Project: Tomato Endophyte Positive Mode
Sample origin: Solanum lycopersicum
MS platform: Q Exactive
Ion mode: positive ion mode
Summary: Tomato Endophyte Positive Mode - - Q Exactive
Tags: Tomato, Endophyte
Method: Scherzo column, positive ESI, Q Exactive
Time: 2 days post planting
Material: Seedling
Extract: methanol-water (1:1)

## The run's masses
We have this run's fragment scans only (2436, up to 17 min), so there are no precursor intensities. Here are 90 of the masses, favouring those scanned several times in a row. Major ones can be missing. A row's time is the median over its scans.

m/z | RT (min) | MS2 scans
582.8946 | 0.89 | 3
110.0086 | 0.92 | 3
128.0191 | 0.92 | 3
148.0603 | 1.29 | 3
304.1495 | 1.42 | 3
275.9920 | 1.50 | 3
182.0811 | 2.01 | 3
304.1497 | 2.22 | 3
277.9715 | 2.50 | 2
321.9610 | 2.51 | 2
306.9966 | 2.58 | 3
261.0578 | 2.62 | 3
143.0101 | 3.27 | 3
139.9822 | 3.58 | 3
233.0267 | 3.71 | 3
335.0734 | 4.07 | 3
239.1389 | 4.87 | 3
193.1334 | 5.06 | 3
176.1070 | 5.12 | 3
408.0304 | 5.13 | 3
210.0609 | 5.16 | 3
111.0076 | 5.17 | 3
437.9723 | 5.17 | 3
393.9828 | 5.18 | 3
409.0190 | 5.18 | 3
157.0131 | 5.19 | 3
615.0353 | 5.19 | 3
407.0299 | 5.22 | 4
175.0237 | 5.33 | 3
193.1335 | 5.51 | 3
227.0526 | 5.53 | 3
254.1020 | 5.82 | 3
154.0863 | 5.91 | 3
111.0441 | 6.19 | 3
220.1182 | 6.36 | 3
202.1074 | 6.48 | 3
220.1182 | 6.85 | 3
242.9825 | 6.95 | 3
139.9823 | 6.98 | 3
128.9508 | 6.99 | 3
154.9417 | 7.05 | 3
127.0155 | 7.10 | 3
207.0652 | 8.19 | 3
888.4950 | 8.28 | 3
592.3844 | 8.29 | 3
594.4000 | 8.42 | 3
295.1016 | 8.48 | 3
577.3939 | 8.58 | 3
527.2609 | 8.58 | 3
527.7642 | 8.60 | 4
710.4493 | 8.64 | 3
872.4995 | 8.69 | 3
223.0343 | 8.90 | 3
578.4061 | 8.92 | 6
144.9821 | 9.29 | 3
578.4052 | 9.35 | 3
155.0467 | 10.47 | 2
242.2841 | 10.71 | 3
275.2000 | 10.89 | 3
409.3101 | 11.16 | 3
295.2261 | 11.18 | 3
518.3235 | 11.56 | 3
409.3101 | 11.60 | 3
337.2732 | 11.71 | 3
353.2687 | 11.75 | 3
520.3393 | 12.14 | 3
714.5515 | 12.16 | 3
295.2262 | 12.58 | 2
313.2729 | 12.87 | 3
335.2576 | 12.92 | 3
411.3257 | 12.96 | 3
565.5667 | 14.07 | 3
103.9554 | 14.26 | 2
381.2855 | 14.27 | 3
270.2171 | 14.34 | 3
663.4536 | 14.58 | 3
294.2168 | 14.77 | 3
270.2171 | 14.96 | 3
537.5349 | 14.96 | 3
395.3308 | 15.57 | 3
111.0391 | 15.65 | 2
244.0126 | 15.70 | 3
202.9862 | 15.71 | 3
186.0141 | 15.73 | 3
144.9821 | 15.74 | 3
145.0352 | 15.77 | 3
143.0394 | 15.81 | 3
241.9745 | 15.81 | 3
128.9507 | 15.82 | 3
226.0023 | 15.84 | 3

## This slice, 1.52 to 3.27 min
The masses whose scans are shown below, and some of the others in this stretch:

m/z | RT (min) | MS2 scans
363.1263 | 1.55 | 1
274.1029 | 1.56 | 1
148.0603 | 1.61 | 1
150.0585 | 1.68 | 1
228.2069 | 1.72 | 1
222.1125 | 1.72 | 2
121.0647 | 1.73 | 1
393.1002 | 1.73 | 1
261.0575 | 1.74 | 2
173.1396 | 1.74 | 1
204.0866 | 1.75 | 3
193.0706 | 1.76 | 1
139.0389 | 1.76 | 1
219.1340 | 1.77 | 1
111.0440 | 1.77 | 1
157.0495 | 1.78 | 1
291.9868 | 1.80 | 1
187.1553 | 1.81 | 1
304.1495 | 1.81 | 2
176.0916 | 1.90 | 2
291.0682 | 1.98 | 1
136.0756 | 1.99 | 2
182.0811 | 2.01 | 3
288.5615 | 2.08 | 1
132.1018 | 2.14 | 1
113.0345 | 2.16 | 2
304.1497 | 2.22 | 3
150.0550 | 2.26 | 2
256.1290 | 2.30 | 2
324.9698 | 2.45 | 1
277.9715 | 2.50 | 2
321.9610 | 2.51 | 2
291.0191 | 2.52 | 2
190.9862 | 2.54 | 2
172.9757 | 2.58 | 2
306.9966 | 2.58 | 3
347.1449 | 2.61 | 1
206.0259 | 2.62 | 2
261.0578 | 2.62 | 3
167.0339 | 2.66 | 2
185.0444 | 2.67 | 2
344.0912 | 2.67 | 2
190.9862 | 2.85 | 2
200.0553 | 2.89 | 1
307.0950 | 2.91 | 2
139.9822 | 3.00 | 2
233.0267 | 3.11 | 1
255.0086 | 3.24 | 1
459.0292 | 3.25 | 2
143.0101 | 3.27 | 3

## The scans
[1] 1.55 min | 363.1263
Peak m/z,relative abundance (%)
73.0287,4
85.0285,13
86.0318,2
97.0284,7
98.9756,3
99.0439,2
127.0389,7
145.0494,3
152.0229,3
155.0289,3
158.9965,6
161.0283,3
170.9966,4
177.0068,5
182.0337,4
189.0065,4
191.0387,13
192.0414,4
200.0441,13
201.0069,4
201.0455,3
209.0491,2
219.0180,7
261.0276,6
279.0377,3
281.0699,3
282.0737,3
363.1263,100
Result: Likely calcium adduct ion: CaC13H27N2O5S+.

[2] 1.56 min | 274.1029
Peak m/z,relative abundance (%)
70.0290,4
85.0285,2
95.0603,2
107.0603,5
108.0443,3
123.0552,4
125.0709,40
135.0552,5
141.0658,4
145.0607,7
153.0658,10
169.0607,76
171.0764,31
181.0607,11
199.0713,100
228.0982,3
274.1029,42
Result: C10H16N3O6+; most likely C10H15N3O6 as [M+H]+. No structure assigned.
Fragment ions: 107.0603 = C6H7N2+; 125.0709 = C6H9N2O+; 135.0552 = C7H7N2O+; 145.0607 = C5H9N2O3+; 153.0658 = C7H9N2O2+; 169.0607 = C7H9N2O3+; 171.0764 = C7H11N2O3+; 181.0607 = C8H9N2O3+; 199.0713 = C8H11N2O4+; 274.1029 = C10H16N3O6+ precursor

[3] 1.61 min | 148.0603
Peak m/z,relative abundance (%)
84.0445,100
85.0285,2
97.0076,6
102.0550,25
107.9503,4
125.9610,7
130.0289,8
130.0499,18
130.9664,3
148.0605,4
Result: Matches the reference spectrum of glutamic acid. Formula C5H9NO4, ion [M+H]+, structure NC(CCC(=O)O)C(=O)O. A positional isomer or stereoisomer could give the same spectrum.
Fragment ions: 84.0445 = C4H6NO+; 85.0285 = C4H5O2+; 102.0550 = C4H8NO2+; 130.0499 = C5H8NO3+; 148.0605 = C5H10NO4+ precursor

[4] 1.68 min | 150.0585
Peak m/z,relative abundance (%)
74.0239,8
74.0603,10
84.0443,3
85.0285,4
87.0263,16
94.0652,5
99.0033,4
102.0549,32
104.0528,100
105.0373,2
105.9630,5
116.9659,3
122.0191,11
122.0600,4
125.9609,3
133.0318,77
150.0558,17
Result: C5H11NO2S, [M+H]+: Methionine or an isomer (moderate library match). CSCCC(N)C(=O)O.
Fragment ions: 74.0239 = C2H4NO2+; 74.0603 = C3H8NO+; 84.0443 = C4H6NO+; 85.0285 = C4H5O2+; 87.0263 = C4H7S+; 102.0549 = C4H8NO2+; 104.0528 = C4H10NS+; 105.0373 = C4H9OS+; 133.0318 = C5H9O2S+

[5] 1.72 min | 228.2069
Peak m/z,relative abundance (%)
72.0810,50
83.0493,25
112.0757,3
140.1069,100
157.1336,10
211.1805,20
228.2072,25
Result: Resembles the [M+H]+ spectrum of a known compound (CCCC(=O)NCCCCNCCCN, m/z 216.2070); the precursor differs by +C. (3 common, 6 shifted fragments) Formula C12H25N3O, [M+H]+. Treat the relationship as a lead only.
Fragment ions: 72.0810 = C4H10N+; 83.0493 = C5H7O+; 112.0757 = C6H10NO+; 140.1069 = C8H14NO+; 157.1336 = C8H17N2O+; 211.1805 = C12H23N2O+; 228.2072 = C12H26N3O+ precursor

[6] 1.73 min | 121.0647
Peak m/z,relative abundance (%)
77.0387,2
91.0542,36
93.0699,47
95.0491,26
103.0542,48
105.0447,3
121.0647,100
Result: Ion formula C8H9O+; adduct and structure open.
Fragment ions: 77.0387 = C6H5+; 91.0542 = C7H7+; 93.0699 = C7H9+; 95.0491 = C6H7O+; 103.0542 = C8H7+; 121.0647 = C8H9O+ precursor

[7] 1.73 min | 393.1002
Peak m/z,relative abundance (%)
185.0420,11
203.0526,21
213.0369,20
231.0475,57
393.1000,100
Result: C13H22NaO12+; most likely C13H22O12 as [M+Na]+. No structure assigned.
Fragment ions: 185.0420 = C6H10NaO5+; 203.0526 = C6H12NaO6+; 213.0369 = C7H10NaO6+; 231.0475 = C7H12NaO7+; 393.1000 = C13H22NaO12+ precursor

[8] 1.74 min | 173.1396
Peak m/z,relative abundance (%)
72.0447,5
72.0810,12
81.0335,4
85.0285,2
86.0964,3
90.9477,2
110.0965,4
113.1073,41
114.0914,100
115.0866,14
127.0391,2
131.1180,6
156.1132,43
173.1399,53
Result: Tentative: Acetylagmatine (C7H16N4O, [M+H]+), CC(=O)NCCCCN=C(N)N, or a close isomer.
Fragment ions: 113.1073 = C6H13N2+; 114.0914 = C6H12NO+; 115.0866 = C5H11N2O+; 131.1180 = C6H15N2O+; 156.1132 = C7H14N3O+; 173.1399 = C7H17N4O+ precursor

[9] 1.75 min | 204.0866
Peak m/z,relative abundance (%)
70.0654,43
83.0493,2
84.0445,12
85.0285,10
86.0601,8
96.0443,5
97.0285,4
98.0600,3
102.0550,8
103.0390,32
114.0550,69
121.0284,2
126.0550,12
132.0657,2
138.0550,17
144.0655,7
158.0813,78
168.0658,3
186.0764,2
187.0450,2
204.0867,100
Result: Ion formula C8H14NO5+; adduct and structure open.
Fragment ions: 70.0654 = C4H8N+; 84.0445 = C4H6NO+; 85.0285 = C4H5O2+; 86.0601 = C4H8NO+; 96.0443 = C5H6NO+; 97.0285 = C5H5O2+; 102.0550 = C4H8NO2+; 103.0390 = C4H7O3+; 114.0550 = C5H8NO2+; 126.0550 = C6H8NO2+; 138.0550 = C7H8NO2+; 144.0655 = C6H10NO3+; 158.0813 = C7H12NO3+; 204.0867 = C8H14NO5+ precursor

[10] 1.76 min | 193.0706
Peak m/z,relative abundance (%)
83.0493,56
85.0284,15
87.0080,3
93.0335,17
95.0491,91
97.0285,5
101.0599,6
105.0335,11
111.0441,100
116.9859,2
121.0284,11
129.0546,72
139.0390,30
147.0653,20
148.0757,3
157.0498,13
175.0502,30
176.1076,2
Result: Quinic acid, C7H12O6, [M+H]+, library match (level 2). SMILES O=C(O)C1(O)CC(O)C(O)C(O)C1.
Fragment ions: 83.0493 = C5H7O+; 85.0284 = C4H5O2+; 87.0080 = C3H3O3+; 93.0335 = C6H5O+; 95.0491 = C6H7O+; 97.0285 = C5H5O2+; 101.0599 = C5H9O2+; 111.0441 = C6H7O2+; 121.0284 = C7H5O2+; 129.0546 = C6H9O3+; 139.0390 = C7H7O3+; 147.0653 = C6H11O4+; 157.0498 = C7H9O4+

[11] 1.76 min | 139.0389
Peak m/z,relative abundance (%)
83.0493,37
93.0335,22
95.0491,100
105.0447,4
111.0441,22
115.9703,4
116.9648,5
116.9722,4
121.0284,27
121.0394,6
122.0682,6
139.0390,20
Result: Ion formula C7H7O3+; adduct and structure open.
Fragment ions: 83.0493 = C5H7O+; 93.0335 = C6H5O+; 95.0491 = C6H7O+; 111.0441 = C6H7O2+; 121.0284 = C7H5O2+; 139.0390 = C7H7O3+ precursor

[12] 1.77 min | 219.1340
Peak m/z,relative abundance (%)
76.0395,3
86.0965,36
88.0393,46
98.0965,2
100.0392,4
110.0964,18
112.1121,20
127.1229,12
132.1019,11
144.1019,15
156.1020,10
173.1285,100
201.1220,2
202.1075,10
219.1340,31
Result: C9H19N2O4+; most likely C9H18N2O4 as [M+H]+. No structure assigned.
Fragment ions: 86.0965 = C5H12N+; 88.0393 = C3H6NO2+; 100.0392 = C4H6NO2+; 110.0964 = C7H12N+; 112.1121 = C7H14N+; 127.1229 = C7H15N2+; 132.1019 = C6H14NO2+; 144.1019 = C7H14NO2+; 156.1020 = C8H14NO2+; 173.1285 = C8H17N2O2+; 202.1075 = C9H16NO4+; 219.1340 = C9H19N2O4+ precursor
Candidates for C9H18N2O4 [M+H]+, with the chance of each: CC(C)CC(NCC(N)C(=O)O)C(=O)O (in silico) 0.19; 2,4-diamino-3-(2-methylpropyl)pentanedioic acid, CC(C)CC(C(N)C(=O)O)C(N)C(=O)O 0.05; CC(C)CC(NC(CN)C(=O)O)C(=O)O (in silico) 0.04; not listed 0.72

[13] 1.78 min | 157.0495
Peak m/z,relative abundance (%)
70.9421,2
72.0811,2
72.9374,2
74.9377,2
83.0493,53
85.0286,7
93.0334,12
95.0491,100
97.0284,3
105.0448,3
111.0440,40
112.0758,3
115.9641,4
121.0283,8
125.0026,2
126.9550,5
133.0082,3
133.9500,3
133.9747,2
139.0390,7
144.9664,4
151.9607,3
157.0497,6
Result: Elutes with scan 10, and the two masses fit one molecule, C7H12O6, as [M+H]+ there and [M+H-2H2O]+ here. The ion is then C7H9O4+.
Fragment ions: 83.0493 = C5H7O+; 85.0286 = C4H5O2+; 93.0334 = C6H5O+; 95.0491 = C6H7O+; 111.0440 = C6H7O2+; 121.0283 = C7H5O2+; 139.0390 = C7H7O3+; 157.0497 = C7H9O4+ precursor

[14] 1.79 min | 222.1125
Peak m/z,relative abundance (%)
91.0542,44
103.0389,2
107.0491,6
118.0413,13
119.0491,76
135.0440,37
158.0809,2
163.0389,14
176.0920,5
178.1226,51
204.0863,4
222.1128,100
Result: Ion formula C12H16NO3+; adduct and structure open.
Fragment ions: 91.0542 = C7H7+; 107.0491 = C7H7O+; 118.0413 = C8H6O+•; 119.0491 = C8H7O+; 135.0440 = C8H7O2+; 163.0389 = C9H7O3+; 178.1226 = C11H16NO+; 222.1128 = C12H16NO3+ precursor

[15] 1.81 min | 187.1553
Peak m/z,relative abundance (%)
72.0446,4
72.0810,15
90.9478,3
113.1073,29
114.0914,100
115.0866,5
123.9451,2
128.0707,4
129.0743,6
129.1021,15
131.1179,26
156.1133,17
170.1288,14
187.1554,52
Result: C8H19N4O+; most likely C8H18N4O as [M+H]+. No structure assigned.
Fragment ions: 72.0810 = C4H10N+; 113.1073 = C6H13N2+; 114.0914 = C6H12NO+; 115.0866 = C5H11N2O+; 129.1021 = C6H13N2O+; 131.1179 = C6H15N2O+; 156.1133 = C7H14N3O+; 170.1288 = C8H16N3O+; 187.1554 = C8H19N4O+ precursor
Candidates for C8H18N4O [M+H]+, with the chance of each: CN=C(N)NCCCCNC(C)=O (in silico) 0.13; not listed 0.87

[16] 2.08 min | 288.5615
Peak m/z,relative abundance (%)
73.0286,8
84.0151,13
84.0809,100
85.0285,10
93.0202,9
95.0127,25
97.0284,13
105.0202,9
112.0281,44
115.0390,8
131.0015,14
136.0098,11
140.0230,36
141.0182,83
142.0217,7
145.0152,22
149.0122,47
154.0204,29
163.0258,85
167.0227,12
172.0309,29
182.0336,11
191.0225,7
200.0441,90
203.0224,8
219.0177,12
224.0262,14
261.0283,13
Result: Low-mass fragments fit 85.0285 C4H5O2+, 84.0809 C5H10N+, 73.0286 C3H5O2+. Commonly read as 84.0809 (lysine or pipecolate immonium), though other structures fit.

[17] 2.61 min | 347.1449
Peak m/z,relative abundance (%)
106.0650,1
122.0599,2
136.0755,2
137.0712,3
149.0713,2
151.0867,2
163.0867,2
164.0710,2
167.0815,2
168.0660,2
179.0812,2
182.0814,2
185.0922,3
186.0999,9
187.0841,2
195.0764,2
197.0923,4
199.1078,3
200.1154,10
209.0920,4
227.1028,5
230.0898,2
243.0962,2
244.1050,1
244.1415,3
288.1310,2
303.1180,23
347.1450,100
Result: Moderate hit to Porphyra-334, COC1=C(NC(C(=O)O)C(C)O)CC(O)(CO)CC1=NCC(=O)O; C14H22N2O8 as [M+H]+. The formula is firmer than the structure.
Fragment ions: 137.0712 = C7H9N2O+; 163.0867 = C9H11N2O+; 167.0815 = C8H11N2O2+; 182.0814 = C9H12NO3+; 185.0922 = C8H13N2O3+; 195.0764 = C9H11N2O3+; 197.0923 = C9H13N2O3+; 199.1078 = C9H15N2O3+; 209.0920 = C10H13N2O3+; 227.1028 = C10H15N2O4+; 243.0962 = C10H15N2O5+; 303.1180 = C12H19N2O7+; 347.1450 = C14H23N2O8+ precursor

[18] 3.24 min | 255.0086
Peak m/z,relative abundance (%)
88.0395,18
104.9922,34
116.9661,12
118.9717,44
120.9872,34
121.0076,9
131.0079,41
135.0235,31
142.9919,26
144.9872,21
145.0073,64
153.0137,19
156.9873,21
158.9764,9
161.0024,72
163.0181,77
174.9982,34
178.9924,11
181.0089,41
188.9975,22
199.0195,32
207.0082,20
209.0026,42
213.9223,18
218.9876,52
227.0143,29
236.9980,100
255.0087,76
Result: Precursor loses H2O to 236.9980, 2 H2O to 218.9876, CH2O2 to 209.0026, C2H2O3 to 181.0089.

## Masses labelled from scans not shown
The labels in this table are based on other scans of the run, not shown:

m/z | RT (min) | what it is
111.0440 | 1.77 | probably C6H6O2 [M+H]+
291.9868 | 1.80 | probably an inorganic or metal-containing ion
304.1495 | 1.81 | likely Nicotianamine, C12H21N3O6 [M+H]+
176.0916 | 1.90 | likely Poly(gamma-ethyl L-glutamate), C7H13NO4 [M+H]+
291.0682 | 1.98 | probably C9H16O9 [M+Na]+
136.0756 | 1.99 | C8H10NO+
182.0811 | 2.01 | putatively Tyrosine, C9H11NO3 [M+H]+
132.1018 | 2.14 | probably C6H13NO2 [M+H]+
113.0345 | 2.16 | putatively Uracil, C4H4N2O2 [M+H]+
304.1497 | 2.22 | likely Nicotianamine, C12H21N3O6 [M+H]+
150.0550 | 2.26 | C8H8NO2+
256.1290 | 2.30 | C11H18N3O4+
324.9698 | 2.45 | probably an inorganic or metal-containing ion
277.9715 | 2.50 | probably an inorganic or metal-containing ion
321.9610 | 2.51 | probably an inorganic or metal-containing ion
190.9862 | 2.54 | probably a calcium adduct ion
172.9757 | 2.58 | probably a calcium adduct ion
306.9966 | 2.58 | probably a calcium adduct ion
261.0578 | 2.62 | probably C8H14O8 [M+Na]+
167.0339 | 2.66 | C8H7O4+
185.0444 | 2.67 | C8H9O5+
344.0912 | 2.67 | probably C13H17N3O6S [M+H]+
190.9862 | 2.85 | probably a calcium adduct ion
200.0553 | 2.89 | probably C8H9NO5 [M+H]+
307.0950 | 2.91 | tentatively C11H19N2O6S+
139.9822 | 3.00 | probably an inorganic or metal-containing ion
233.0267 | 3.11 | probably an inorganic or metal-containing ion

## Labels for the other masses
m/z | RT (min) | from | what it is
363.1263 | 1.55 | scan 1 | probably a calcium adduct ion
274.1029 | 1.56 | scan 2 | probably C10H15N3O6 [M+H]+
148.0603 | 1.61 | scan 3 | putatively glutamic acid, C5H9NO4 [M+H]+
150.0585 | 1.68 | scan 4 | tentatively Methionine or an isomer, C5H11NO2S [M+H]+
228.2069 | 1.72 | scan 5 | probably C12H25N3O [M+H]+
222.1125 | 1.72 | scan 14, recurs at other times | C12H16NO3+ (perhaps background, or a peak's tail)
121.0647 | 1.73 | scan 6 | C8H9O+
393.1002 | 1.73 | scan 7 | probably C13H22O12 [M+Na]+
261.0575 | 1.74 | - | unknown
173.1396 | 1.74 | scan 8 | tentatively Acetylagmatine or an isomer, C7H16N4O [M+H]+
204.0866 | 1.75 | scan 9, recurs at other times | C8H14NO5+ (perhaps background, or a peak's tail)
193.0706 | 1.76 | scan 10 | putatively Quinic acid, C7H12O6 [M+H]+
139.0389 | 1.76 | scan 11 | C7H7O3+
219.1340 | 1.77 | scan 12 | probably C9H18N2O4 [M+H]+
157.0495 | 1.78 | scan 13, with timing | probably [M+H-2H2O]+ of the molecule that gives 193.0706 (putatively Quinic acid)
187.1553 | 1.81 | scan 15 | probably C8H18N4O [M+H]+
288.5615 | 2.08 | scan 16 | unknown
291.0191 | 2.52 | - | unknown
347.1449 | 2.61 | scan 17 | tentatively Porphyra-334 or an isomer, C14H22N2O8 [M+H]+
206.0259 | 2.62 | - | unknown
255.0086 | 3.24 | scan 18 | unknown
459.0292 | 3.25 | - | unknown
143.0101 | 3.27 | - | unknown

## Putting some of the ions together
- At 1.76 min, 2 masses probably come from one molecule, putatively Quinic acid (C7H12O6): 193.0706 [M+H]+ and 157.0495 [M+H-2H2O]+.